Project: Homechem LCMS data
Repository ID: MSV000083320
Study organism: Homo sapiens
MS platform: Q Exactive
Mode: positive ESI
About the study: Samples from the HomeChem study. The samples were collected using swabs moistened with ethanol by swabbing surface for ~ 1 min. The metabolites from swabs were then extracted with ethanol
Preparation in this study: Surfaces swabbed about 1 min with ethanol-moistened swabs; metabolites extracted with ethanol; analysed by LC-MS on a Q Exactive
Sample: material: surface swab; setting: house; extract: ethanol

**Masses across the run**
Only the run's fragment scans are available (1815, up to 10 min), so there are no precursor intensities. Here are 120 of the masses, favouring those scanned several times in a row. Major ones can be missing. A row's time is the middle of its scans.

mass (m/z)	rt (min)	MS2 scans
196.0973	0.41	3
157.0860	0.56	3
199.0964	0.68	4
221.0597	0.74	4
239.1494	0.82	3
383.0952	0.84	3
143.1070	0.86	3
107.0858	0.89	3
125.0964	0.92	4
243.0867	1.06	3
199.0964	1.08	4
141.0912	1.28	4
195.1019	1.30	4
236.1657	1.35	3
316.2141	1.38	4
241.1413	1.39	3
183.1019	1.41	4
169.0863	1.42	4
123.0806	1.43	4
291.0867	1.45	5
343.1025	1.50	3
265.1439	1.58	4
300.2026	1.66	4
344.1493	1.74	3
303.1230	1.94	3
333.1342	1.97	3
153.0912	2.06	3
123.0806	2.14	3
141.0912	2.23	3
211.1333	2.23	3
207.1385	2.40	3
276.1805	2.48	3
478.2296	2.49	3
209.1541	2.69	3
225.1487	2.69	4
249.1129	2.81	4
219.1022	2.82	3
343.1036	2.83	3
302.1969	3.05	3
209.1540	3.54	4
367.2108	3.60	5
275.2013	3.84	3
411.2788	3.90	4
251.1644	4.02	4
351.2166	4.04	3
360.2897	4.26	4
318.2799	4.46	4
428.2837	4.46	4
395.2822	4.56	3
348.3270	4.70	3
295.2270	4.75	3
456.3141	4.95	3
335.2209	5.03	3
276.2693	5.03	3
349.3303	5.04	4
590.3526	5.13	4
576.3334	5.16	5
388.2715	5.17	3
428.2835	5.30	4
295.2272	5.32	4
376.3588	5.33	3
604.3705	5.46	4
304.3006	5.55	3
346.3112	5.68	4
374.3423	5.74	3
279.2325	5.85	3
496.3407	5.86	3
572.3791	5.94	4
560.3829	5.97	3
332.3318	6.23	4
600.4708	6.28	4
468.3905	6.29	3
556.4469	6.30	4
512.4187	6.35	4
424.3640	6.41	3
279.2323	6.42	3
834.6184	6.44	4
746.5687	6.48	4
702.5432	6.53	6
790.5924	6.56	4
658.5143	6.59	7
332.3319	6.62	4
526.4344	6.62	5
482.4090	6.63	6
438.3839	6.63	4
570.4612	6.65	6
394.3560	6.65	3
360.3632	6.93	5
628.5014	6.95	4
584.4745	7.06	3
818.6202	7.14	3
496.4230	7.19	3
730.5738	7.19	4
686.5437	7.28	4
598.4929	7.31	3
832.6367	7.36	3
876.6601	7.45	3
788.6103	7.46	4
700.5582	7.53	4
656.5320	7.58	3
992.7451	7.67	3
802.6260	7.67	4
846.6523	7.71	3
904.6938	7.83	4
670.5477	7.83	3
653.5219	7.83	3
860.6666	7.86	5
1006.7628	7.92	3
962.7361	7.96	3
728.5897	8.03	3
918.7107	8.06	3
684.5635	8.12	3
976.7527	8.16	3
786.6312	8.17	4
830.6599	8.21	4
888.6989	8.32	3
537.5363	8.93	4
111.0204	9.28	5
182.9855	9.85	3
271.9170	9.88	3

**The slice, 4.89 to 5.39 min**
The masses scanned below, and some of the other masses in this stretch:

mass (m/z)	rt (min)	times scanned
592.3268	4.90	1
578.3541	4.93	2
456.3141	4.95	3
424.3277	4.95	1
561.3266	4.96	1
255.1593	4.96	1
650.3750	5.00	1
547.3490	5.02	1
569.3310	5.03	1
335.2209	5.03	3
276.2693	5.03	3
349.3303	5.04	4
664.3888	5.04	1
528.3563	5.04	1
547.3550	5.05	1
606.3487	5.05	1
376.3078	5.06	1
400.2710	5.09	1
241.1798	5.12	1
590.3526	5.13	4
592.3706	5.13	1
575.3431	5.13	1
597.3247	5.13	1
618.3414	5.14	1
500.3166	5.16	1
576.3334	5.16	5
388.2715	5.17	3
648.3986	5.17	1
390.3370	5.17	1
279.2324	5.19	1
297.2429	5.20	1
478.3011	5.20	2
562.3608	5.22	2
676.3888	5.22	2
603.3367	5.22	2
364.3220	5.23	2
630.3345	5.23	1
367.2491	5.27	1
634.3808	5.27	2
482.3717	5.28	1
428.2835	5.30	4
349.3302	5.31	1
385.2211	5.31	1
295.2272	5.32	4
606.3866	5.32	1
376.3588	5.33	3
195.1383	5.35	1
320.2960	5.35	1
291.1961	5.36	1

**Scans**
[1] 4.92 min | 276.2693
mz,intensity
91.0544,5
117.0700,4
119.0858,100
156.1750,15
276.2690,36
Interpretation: Composition C19H34N+; not identified further. Estimated probability 1.00. Class: Benzene and substituted derivatives.
Fragment ions:
91.0544 = C7H7+
119.0858 = C9H11+
156.1750 = C10H22N+
276.2690 = precursor

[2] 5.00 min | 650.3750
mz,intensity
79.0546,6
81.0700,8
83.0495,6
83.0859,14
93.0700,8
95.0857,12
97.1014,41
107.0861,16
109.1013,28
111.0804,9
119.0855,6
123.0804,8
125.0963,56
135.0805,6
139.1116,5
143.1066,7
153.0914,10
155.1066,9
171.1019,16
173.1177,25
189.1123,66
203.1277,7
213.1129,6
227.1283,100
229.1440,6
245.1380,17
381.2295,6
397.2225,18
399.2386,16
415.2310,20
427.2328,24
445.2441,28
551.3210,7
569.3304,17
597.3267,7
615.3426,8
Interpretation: Ion formula probably C31H56NO13+.
Fragment ions:
79.0546 = C6H7+
81.0700 = C6H9+
83.0495 = C5H7O+
83.0859 = C6H11+
93.0700 = C7H9+
95.0857 = C7H11+
97.1014 = C7H13+
107.0861 = C8H11+
109.1013 = C8H13+
111.0804 = C7H11O+
119.0855 = C9H11+
123.0804 = C8H11O+
125.0963 = C8H13O+
135.0805 = C9H11O+
139.1116 = C9H15O+
143.1066 = C8H15O2+
153.0914 = C9H13O2+
155.1066 = C9H15O2+
171.1019 = C9H15O3+
173.1177 = C9H17O3+
189.1123 = C9H17O4+
203.1277 = C10H19O4+
213.1129 = C11H17O4+
227.1283 = C12H19O4+
229.1440 = C12H21O4+
245.1380 = C12H21O5+
381.2295 = C21H33O6+
397.2225 = C21H33O7+
399.2386 = C21H35O7+
427.2328 = C22H35O8+
445.2441 = C22H37O9+
551.3210 = C30H47O9+
569.3304 = C30H49O10+
597.3267 = C31H49O11+ (2 H2O + NH3 lost)

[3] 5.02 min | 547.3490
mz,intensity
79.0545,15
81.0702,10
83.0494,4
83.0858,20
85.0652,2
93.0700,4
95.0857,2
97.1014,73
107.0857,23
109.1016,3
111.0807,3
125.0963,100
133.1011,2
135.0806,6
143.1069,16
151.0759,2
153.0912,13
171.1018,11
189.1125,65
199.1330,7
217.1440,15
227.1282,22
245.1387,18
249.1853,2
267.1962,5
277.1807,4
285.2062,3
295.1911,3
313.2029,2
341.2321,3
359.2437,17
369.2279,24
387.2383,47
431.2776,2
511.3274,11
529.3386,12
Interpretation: Likely formula C28H50O10 ([M+H]+, ion C28H51O10+). Estimated probability 0.84.
Fragment ions:
79.0545 = C6H7+
81.0702 = C6H9+
83.0494 = C5H7O+
83.0858 = C6H11+
97.1014 = C7H13+
107.0857 = C8H11+
125.0963 = C8H13O+
135.0806 = C9H11O+
143.1069 = C8H15O2+
153.0912 = C9H13O2+
171.1018 = C9H15O3+
189.1125 = C9H17O4+
199.1330 = C11H19O3+
217.1440 = C11H21O4+
227.1282 = C12H19O4+
245.1387 = C12H21O5+
267.1962 = C16H27O3+
359.2437 = C19H35O6+
369.2279 = C20H33O6+
387.2383 = C20H35O7+
511.3274 = C28H47O8+ (2 H2O lost)
529.3386 = C28H49O9+ (H2O lost)

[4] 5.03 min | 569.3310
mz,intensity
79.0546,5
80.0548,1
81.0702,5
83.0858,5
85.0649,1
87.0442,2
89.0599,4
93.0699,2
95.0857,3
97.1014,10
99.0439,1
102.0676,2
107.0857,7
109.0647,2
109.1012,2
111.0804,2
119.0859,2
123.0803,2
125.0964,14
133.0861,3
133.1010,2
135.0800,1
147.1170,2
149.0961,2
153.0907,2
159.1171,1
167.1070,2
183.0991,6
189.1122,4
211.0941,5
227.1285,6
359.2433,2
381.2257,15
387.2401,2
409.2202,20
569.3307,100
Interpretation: Elutes with scan 3, and together they fit one molecule, C28H50O10, as [M+H]+ there and [M+Na]+ here. That would make the ion C28H50NaO10+.
Fragment ions:
79.0546 = C6H7+
81.0702 = C6H9+
83.0858 = C6H11+
85.0649 = C5H9O+
87.0442 = C4H7O2+
89.0599 = C4H9O2+
93.0699 = C7H9+
95.0857 = C7H11+
97.1014 = C7H13+
99.0439 = C5H7O2+
107.0857 = C8H11+
109.0647 = C7H9O+
109.1012 = C8H13+
111.0804 = C7H11O+
119.0859 = C9H11+
123.0803 = C8H11O+
125.0964 = C8H13O+
133.0861 = C6H13O3+
133.1010 = C10H13+
135.0800 = C9H11O+
147.1170 = C11H15+
149.0961 = C10H13O+
153.0907 = C9H13O2+
159.1171 = C12H15+
167.1070 = C10H15O2+
183.0991 = C8H16NaO3+
189.1122 = C9H17O4+
211.0941 = C9H16NaO4+
227.1285 = C12H19O4+
359.2433 = C19H35O6+
381.2257 = C19H34NaO6+
387.2401 = C20H35O7+
409.2202 = C20H34NaO7+
569.3307 = precursor

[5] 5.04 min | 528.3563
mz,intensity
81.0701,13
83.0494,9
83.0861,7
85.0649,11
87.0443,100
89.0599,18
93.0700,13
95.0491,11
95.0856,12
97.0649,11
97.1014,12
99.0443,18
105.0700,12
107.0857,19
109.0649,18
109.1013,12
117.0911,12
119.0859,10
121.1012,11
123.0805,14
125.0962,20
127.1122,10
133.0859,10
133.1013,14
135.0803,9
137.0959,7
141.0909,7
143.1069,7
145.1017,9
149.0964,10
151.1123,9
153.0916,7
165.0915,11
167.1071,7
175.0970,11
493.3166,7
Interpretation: Ion formula probably C28H50NO8+. This scan alone may not settle the call. Estimated probability 0.69.
Fragment ions:
81.0701 = C6H9+
83.0494 = C5H7O+
83.0861 = C6H11+
85.0649 = C5H9O+
87.0443 = C4H7O2+
93.0700 = C7H9+
95.0491 = C6H7O+
95.0856 = C7H11+
97.0649 = C6H9O+
97.1014 = C7H13+
99.0443 = C5H7O2+
105.0700 = C8H9+
107.0857 = C8H11+
109.0649 = C7H9O+
109.1013 = C8H13+
117.0911 = C6H13O2+
119.0859 = C9H11+
121.1012 = C9H13+
123.0805 = C8H11O+
125.0962 = C8H13O+
127.1122 = C8H15O+
133.1013 = C10H13+
135.0803 = C9H11O+
137.0959 = C9H13O+
141.0909 = C8H13O2+
143.1069 = C8H15O2+
145.1017 = C11H13+
149.0964 = C10H13O+
151.1123 = C10H15O+
153.0916 = C9H13O2+
165.0915 = C10H13O2+
167.1071 = C10H15O2+
175.0970 = C8H15O4+
493.3166 = C28H45O7+ (H2O + NH3 lost)

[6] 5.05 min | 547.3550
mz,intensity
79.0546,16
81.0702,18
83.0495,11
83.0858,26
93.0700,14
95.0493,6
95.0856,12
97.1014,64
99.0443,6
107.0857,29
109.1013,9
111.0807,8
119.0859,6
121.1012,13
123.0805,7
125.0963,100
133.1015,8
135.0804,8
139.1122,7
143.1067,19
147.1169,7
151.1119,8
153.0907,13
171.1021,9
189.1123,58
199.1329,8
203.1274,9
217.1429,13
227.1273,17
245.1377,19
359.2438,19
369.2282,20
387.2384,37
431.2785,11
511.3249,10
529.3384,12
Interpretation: Small ions: 171.1021 C9H15O3+, 151.1119 C10H15O+, 147.1169 C11H15+, 143.1067 C8H15O2+, 139.1122 C9H15O+, 133.1015 C10H13+, 125.0963 C8H13O+, 123.0805 C8H11O+, 121.1012 C9H13+, 119.0859 C9H11+, 111.0807 C7H11O+, 109.1013 C8H13+, 107.0857 C8H11+, 99.0443 C5H7O2+, 97.1014 C7H13+, 95.0856 C7H11+, 95.0493 C6H7O+, 93.0700 C7H9+, 83.0858 C6H11+, 83.0495 C5H7O+, 81.0702 C6H9+, 79.0546 C6H7+.

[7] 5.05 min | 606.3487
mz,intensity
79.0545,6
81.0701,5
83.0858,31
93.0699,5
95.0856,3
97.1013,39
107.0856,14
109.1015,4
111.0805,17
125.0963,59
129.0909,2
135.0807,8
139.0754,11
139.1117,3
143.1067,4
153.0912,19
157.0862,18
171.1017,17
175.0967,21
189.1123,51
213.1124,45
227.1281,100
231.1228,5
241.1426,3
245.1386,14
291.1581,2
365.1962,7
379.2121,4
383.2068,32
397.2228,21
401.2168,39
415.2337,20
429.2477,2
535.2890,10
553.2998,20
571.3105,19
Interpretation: Ion formula probably C29H52NO12+.
Fragment ions:
79.0545 = C6H7+
81.0701 = C6H9+
83.0858 = C6H11+
93.0699 = C7H9+
97.1013 = C7H13+
107.0856 = C8H11+
111.0805 = C7H11O+
125.0963 = C8H13O+
135.0807 = C9H11O+
139.0754 = C8H11O2+
153.0912 = C9H13O2+
157.0862 = C8H13O3+
171.1017 = C9H15O3+
175.0967 = C8H15O4+
189.1123 = C9H17O4+
213.1124 = C11H17O4+
227.1281 = C12H19O4+
231.1228 = C11H19O5+
245.1386 = C12H21O5+
383.2068 = C20H31O7+
397.2228 = C21H33O7+
401.2168 = C20H33O8+
415.2337 = C21H35O8+
535.2890 = C29H43O9+
553.2998 = C29H45O10+ (2 H2O + NH3 lost)
571.3105 = C29H47O11+ (H2O + NH3 lost)

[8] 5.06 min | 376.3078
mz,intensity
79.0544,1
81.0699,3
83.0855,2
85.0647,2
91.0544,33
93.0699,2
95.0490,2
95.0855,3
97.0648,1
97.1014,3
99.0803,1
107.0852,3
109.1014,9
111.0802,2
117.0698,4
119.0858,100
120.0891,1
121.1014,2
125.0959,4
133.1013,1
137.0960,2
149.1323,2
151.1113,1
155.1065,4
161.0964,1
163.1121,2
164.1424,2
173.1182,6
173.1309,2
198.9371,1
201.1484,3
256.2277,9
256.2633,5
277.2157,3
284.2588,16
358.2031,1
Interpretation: Ion formula probably C20H42NO5+. Estimated probability 0.63.
Fragment ions:
91.0544 = C7H7+
109.1014 = C8H13+
117.0698 = C9H9+
119.0858 = C9H11+
173.1182 = C9H17O3+
256.2277 = C15H30NO2+
256.2633 = C16H34NO+
284.2588 = C17H34NO2+ (C3H8O3 lost)

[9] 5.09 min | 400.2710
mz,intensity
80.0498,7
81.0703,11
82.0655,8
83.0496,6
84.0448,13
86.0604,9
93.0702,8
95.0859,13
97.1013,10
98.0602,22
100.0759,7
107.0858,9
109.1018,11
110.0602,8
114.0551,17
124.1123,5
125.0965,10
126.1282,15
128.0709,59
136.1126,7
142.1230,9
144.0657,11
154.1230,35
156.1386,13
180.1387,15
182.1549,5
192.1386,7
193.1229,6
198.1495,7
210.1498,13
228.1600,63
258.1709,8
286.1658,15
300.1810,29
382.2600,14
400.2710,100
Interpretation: Best formula C21H37NO6 as [M+H]+; not identified further.
Fragment ions:
80.0498 = C5H6N+
81.0703 = C6H9+
82.0655 = C5H8N+
83.0496 = C5H7O+
84.0448 = C4H6NO+
86.0604 = C4H8NO+
93.0702 = C7H9+
95.0859 = C7H11+
97.1013 = C7H13+
98.0602 = C5H8NO+
100.0759 = C5H10NO+
107.0858 = C8H11+
109.1018 = C8H13+
110.0602 = C6H8NO+
114.0551 = C5H8NO2+
124.1123 = C8H14N+
125.0965 = C8H13O+
126.1282 = C8H16N+
128.0709 = C6H10NO2+
136.1126 = C9H14N+
142.1230 = C8H16NO+
144.0657 = C6H10NO3+
154.1230 = C9H16NO+
156.1386 = C9H18NO+
180.1387 = C11H18NO+
182.1549 = C11H20NO+
192.1386 = C12H18NO+
193.1229 = C12H17O2+
198.1495 = C11H20NO2+
210.1498 = C12H20NO2+
228.1600 = C12H22NO3+
258.1709 = C13H24NO4+
286.1658 = C14H24NO5+
300.1810 = C15H26NO5+
382.2600 = C21H36NO5+ (H2O lost)
400.2710 = precursor

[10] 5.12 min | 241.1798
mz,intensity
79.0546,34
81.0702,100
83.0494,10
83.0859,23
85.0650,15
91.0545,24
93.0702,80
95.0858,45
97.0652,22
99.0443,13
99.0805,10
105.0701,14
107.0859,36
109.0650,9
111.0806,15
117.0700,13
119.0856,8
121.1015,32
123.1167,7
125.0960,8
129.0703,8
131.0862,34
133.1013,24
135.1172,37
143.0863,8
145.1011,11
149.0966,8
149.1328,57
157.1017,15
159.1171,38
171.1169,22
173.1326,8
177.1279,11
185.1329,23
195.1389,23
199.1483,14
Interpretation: Tentatively the lipid FA 12:2;O ethyl ester (C14H24O3, [M+H]+). Estimated probability 0.58.
Fragment ions:
79.0546 = C6H7+
81.0702 = C6H9+
83.0494 = C5H7O+
83.0859 = C6H11+
85.0650 = C5H9O+
91.0545 = C7H7+
93.0702 = C7H9+
95.0858 = C7H11+
97.0652 = C6H9O+
99.0443 = C5H7O2+
99.0805 = C6H11O+
105.0701 = C8H9+
107.0859 = C8H11+
109.0650 = C7H9O+
111.0806 = C7H11O+
117.0700 = C9H9+
119.0856 = C9H11+
121.1015 = C9H13+
123.1167 = C9H15+
125.0960 = C8H13O+
129.0703 = C10H9+
131.0862 = C10H11+
135.1172 = C10H15+
143.0863 = C11H11+
145.1011 = C11H13+
149.1328 = C11H17+ (C3H8O3 lost)
157.1017 = C12H13+
159.1171 = C12H15+
171.1169 = C13H15+
173.1326 = C13H17+
177.1279 = C12H17O+
195.1389 = C12H19O2+ (C2H6O lost)

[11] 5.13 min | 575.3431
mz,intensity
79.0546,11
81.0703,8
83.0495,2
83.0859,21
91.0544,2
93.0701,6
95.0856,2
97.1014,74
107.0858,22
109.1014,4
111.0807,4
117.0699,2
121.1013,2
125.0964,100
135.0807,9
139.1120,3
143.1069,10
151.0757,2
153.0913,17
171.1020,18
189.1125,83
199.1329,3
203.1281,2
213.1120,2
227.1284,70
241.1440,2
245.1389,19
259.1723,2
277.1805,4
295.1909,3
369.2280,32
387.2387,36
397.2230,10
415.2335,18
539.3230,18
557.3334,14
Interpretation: Ion formula probably C29H51O11+.
Fragment ions:
79.0546 = C6H7+
81.0703 = C6H9+
83.0859 = C6H11+
93.0701 = C7H9+
97.1014 = C7H13+
107.0858 = C8H11+
109.1014 = C8H13+
111.0807 = C7H11O+
125.0964 = C8H13O+
135.0807 = C9H11O+
143.1069 = C8H15O2+
153.0913 = C9H13O2+
171.1020 = C9H15O3+
189.1125 = C9H17O4+
227.1284 = C12H19O4+
245.1389 = C12H21O5+
277.1805 = C17H25O3+
369.2280 = C20H33O6+
387.2387 = C20H35O7+
397.2230 = C21H33O7+
415.2335 = C21H35O8+
539.3230 = C29H47O9+ (2 H2O lost)
557.3334 = C29H49O10+ (H2O lost)

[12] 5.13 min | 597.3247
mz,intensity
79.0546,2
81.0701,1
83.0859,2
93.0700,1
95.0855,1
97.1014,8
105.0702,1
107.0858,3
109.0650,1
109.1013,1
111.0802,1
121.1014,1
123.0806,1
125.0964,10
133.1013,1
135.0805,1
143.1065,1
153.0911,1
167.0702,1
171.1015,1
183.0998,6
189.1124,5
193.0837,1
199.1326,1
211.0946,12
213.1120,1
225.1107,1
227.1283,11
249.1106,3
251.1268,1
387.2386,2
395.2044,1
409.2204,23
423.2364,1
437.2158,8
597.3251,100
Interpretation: Ion formula probably C29H50NaO11+.
Fragment ions:
79.0546 = C6H7+
81.0701 = C6H9+
83.0859 = C6H11+
93.0700 = C7H9+
95.0855 = C7H11+
97.1014 = C7H13+
107.0858 = C8H11+
125.0964 = C8H13O+
135.0805 = C9H11O+
143.1065 = C8H15O2+
171.1015 = C9H15O3+
183.0998 = C8H16NaO3+
189.1124 = C9H17O4+
211.0946 = C9H16NaO4+
227.1283 = C12H19O4+
249.1106 = C12H18NaO4+
387.2386 = C20H35O7+
409.2204 = C20H34NaO7+
437.2158 = C21H34NaO8+
597.3251 = precursor

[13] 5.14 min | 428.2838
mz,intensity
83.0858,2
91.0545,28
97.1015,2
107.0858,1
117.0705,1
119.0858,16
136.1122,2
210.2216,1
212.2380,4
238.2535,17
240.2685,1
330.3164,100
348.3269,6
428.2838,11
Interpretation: Ion C23H42NO4S+; neutral C23H41NO4S, RDBE 4; structure open.
Fragment ions:
91.0545 = C7H7+
119.0858 = C9H11+
212.2380 = C14H30N+
238.2535 = C16H32N+
330.3164 = C23H40N+ (H2O4S lost)
348.3269 = C23H42NO+ (SO3 lost)
428.2838 = precursor

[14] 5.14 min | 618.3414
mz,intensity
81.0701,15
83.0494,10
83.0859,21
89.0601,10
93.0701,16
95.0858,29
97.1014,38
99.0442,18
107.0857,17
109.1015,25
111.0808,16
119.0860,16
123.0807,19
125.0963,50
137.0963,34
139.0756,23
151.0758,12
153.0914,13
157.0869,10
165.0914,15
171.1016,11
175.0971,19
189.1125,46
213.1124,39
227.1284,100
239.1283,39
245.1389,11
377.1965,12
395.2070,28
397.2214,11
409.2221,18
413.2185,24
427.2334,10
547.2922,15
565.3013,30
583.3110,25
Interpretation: Candidate ion formulas, none certain: C30H53NO10P+, score 0.60. The first would be C30H52NO10P as [M+H]+. Under C30H53NO10P+: fragments: 409.2221 C22H33O7+, 397.2214 C21H33O7+, 395.2070 C21H31O7+, 377.1965 C21H29O6+, 245.1389 C12H21O5+, 239.1283 C13H19O4+, 227.1284 C12H19O4+, 213.1124 C11H17O4+, 189.1125 C9H17O4+, 175.0971 C8H15O4+, 171.1016 C9H15O3+, 165.0914 C10H13O2+, 157.0869 C8H13O3+, 153.0914 C9H13O2+, 151.0758 C9H11O2+, 139.0756 C8H11O2+, 137.0963 C9H13O+, 125.0963 C8H13O+, 123.0807 C8H11O+, 119.0860 C9H11+, 111.0808 C7H11O+, 109.1015 C8H13+, 107.0857 C8H11+, 99.0442 C5H7O2+, 97.1014 C7H13+, 95.0858 C7H11+, 93.0701 C7H9+, 89.0601 C4H9O2+, 83.0859 C6H11+, 83.0494 C5H7O+, 81.0701 C6H9+.

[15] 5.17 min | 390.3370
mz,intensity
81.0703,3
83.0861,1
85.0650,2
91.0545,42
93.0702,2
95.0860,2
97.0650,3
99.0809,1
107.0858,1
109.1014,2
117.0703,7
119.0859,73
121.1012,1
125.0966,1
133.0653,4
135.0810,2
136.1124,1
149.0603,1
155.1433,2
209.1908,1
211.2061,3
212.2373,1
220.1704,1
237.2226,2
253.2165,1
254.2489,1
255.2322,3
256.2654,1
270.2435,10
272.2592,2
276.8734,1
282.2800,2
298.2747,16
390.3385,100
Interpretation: Composition C25H44NO2+; not identified further. Estimated probability 0.99. Class: Benzene and substituted derivatives.
Fragment ions:
81.0703 = C6H9+
91.0545 = C7H7+
117.0703 = C9H9+
119.0859 = C9H11+
133.0653 = C9H9O+
270.2435 = C16H32NO2+
298.2747 = C18H36NO2+ (C7H8 lost)
390.3385 = precursor

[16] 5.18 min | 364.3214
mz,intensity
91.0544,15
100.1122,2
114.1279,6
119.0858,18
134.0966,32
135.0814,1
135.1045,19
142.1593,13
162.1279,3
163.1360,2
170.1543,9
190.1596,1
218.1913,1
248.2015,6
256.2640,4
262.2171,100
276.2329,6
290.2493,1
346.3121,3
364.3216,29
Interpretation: Composition C23H42NO2+; not identified further. Estimated probability 0.97. Class: Benzene and substituted derivatives.
Fragment ions:
91.0544 = C7H7+
114.1279 = C7H16N+
119.0858 = C9H11+
134.0966 = C9H12N+
135.1045 = C9H13N+•
142.1593 = C9H20N+
170.1543 = C10H20NO+
248.2015 = C16H26NO+
256.2640 = C16H34NO+
262.2171 = C17H28NO+
276.2329 = C18H30NO+ (C5H12O lost)
364.3216 = precursor

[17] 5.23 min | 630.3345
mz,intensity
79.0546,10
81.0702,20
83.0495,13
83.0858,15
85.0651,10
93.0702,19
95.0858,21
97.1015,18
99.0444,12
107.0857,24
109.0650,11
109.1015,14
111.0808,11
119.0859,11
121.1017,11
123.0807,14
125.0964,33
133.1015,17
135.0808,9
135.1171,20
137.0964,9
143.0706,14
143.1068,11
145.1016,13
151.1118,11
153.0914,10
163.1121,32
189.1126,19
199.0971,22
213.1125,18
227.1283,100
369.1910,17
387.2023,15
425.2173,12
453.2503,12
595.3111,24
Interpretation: Candidate ion formulas, none certain: C27H52NO15+, score 0.68. The first would be C27H48O15 as [M+NH4]+. Under C27H52NO15+: assigned product ions: 453.2503 C24H37O8+, 227.1283 C12H19O4+, 213.1125 C11H17O4+, 199.0971 C10H15O4+, 189.1126 C9H17O4+, 163.1121 C11H15O+, 153.0914 C9H13O2+, 151.1118 C10H15O+, 145.1016 C11H13+, 143.1068 C8H15O2+, 143.0706 C7H11O3+, 137.0964 C9H13O+, 135.1171 C10H15+, 135.0808 C9H11O+, 133.1015 C10H13+, 125.0964 C8H13O+, 123.0807 C8H11O+, 121.1017 C9H13+, 119.0859 C9H11+, 111.0808 C7H11O+, 109.1015 C8H13+, 109.0650 C7H9O+, 107.0857 C8H11+, 99.0444 C5H7O2+, 97.1015 C7H13+, 95.0858 C7H11+, 93.0702 C7H9+, 85.0651 C5H9O+, 83.0858 C6H11+, 83.0495 C5H7O+, 81.0702 C6H9+, 79.0546 C6H7+.

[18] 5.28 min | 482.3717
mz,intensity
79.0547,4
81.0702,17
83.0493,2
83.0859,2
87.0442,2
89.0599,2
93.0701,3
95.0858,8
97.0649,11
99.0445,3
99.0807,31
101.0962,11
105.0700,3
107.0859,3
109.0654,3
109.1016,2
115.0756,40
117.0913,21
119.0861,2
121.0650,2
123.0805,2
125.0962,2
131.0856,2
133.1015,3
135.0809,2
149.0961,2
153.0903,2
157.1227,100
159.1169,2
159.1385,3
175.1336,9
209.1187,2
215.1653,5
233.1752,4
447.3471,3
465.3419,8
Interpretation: Likely formula C24H48O8 ([M+NH4]+, ion C24H52NO8+). Estimated probability 0.94.
Fragment ions:
81.0702 = C6H9+
95.0858 = C7H11+
97.0649 = C6H9O+
99.0807 = C6H11O+
101.0962 = C6H13O+
115.0756 = C6H11O2+
117.0913 = C6H13O2+
157.1227 = C9H17O2+
175.1336 = C9H19O3+
215.1653 = C12H23O3+
233.1752 = C12H25O4+
465.3419 = C24H49O8+ (NH3 lost)

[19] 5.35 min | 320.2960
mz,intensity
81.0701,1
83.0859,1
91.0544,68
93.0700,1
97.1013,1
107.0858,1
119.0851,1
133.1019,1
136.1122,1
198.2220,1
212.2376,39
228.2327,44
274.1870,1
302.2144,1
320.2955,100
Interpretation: Likely formula C21H38NO ([M]+, ion C21H38NO+). Estimated probability 0.91. Class: Benzene and substituted derivatives.
Fragment ions:
91.0544 = C7H7+
212.2376 = C14H30N+
228.2327 = C14H30NO+ (C7H8 lost)
320.2955 = precursor

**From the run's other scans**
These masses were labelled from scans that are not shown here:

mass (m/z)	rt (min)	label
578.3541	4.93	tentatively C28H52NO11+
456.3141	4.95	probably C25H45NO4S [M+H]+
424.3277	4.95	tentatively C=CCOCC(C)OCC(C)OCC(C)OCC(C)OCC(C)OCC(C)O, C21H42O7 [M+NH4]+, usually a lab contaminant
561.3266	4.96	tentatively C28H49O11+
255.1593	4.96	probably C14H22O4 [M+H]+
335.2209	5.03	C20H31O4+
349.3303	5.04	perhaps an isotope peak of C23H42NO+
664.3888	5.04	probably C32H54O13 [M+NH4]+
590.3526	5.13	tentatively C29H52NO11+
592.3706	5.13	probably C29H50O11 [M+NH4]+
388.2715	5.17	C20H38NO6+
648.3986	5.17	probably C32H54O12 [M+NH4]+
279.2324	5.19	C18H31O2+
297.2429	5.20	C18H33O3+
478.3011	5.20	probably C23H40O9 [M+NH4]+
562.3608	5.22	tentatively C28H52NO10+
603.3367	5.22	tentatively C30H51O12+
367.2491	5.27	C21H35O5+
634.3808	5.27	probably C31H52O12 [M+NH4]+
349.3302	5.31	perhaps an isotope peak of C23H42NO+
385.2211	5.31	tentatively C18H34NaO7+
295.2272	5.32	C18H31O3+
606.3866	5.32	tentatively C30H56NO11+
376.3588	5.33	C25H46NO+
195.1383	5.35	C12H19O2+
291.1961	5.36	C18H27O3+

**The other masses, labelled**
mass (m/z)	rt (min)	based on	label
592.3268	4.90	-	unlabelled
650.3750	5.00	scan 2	tentatively C31H56NO13+
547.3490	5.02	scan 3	probably C28H50O10 [M+H]+
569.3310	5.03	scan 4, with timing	probably [M+Na]+ of the molecule that gives 547.3490 (C28H50O10)
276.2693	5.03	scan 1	C19H34N+
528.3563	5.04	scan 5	tentatively C28H50NO8+
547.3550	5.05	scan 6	unlabelled
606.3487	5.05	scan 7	tentatively C29H52NO12+
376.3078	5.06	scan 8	tentatively C20H42NO5+
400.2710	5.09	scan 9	probably C21H37NO6 [M+H]+
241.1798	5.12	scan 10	tentatively FA 12:2;O ethyl ester, C14H24O3 [M+H]+
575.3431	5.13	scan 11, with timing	probably [M+H]+ of the molecule that gives 592.3706 (C29H50O11)
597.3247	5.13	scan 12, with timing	probably [M+Na]+ of the molecule that gives 592.3706 (C29H50O11)
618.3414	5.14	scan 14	unlabelled
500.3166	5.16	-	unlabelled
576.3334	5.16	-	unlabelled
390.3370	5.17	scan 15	C25H44NO2+
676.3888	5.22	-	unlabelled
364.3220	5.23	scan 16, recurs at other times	C23H42NO2+ (perhaps background, or a peak's tail)
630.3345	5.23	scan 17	unlabelled
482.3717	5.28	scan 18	probably C24H48O8 [M+NH4]+
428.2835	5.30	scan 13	C23H42NO4S+
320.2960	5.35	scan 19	probably C21H38NO [M]+

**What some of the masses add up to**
- At 5.02 min, 2 masses probably come from one molecule, C28H50O10: 547.3490 [M+H]+ and 569.3310 [M+Na]+.
- At 5.13 min, 3 masses probably come from one molecule, C29H50O11: 592.3706 [M+NH4]+, 575.3431 [M+H]+ and 597.3247 [M+Na]+.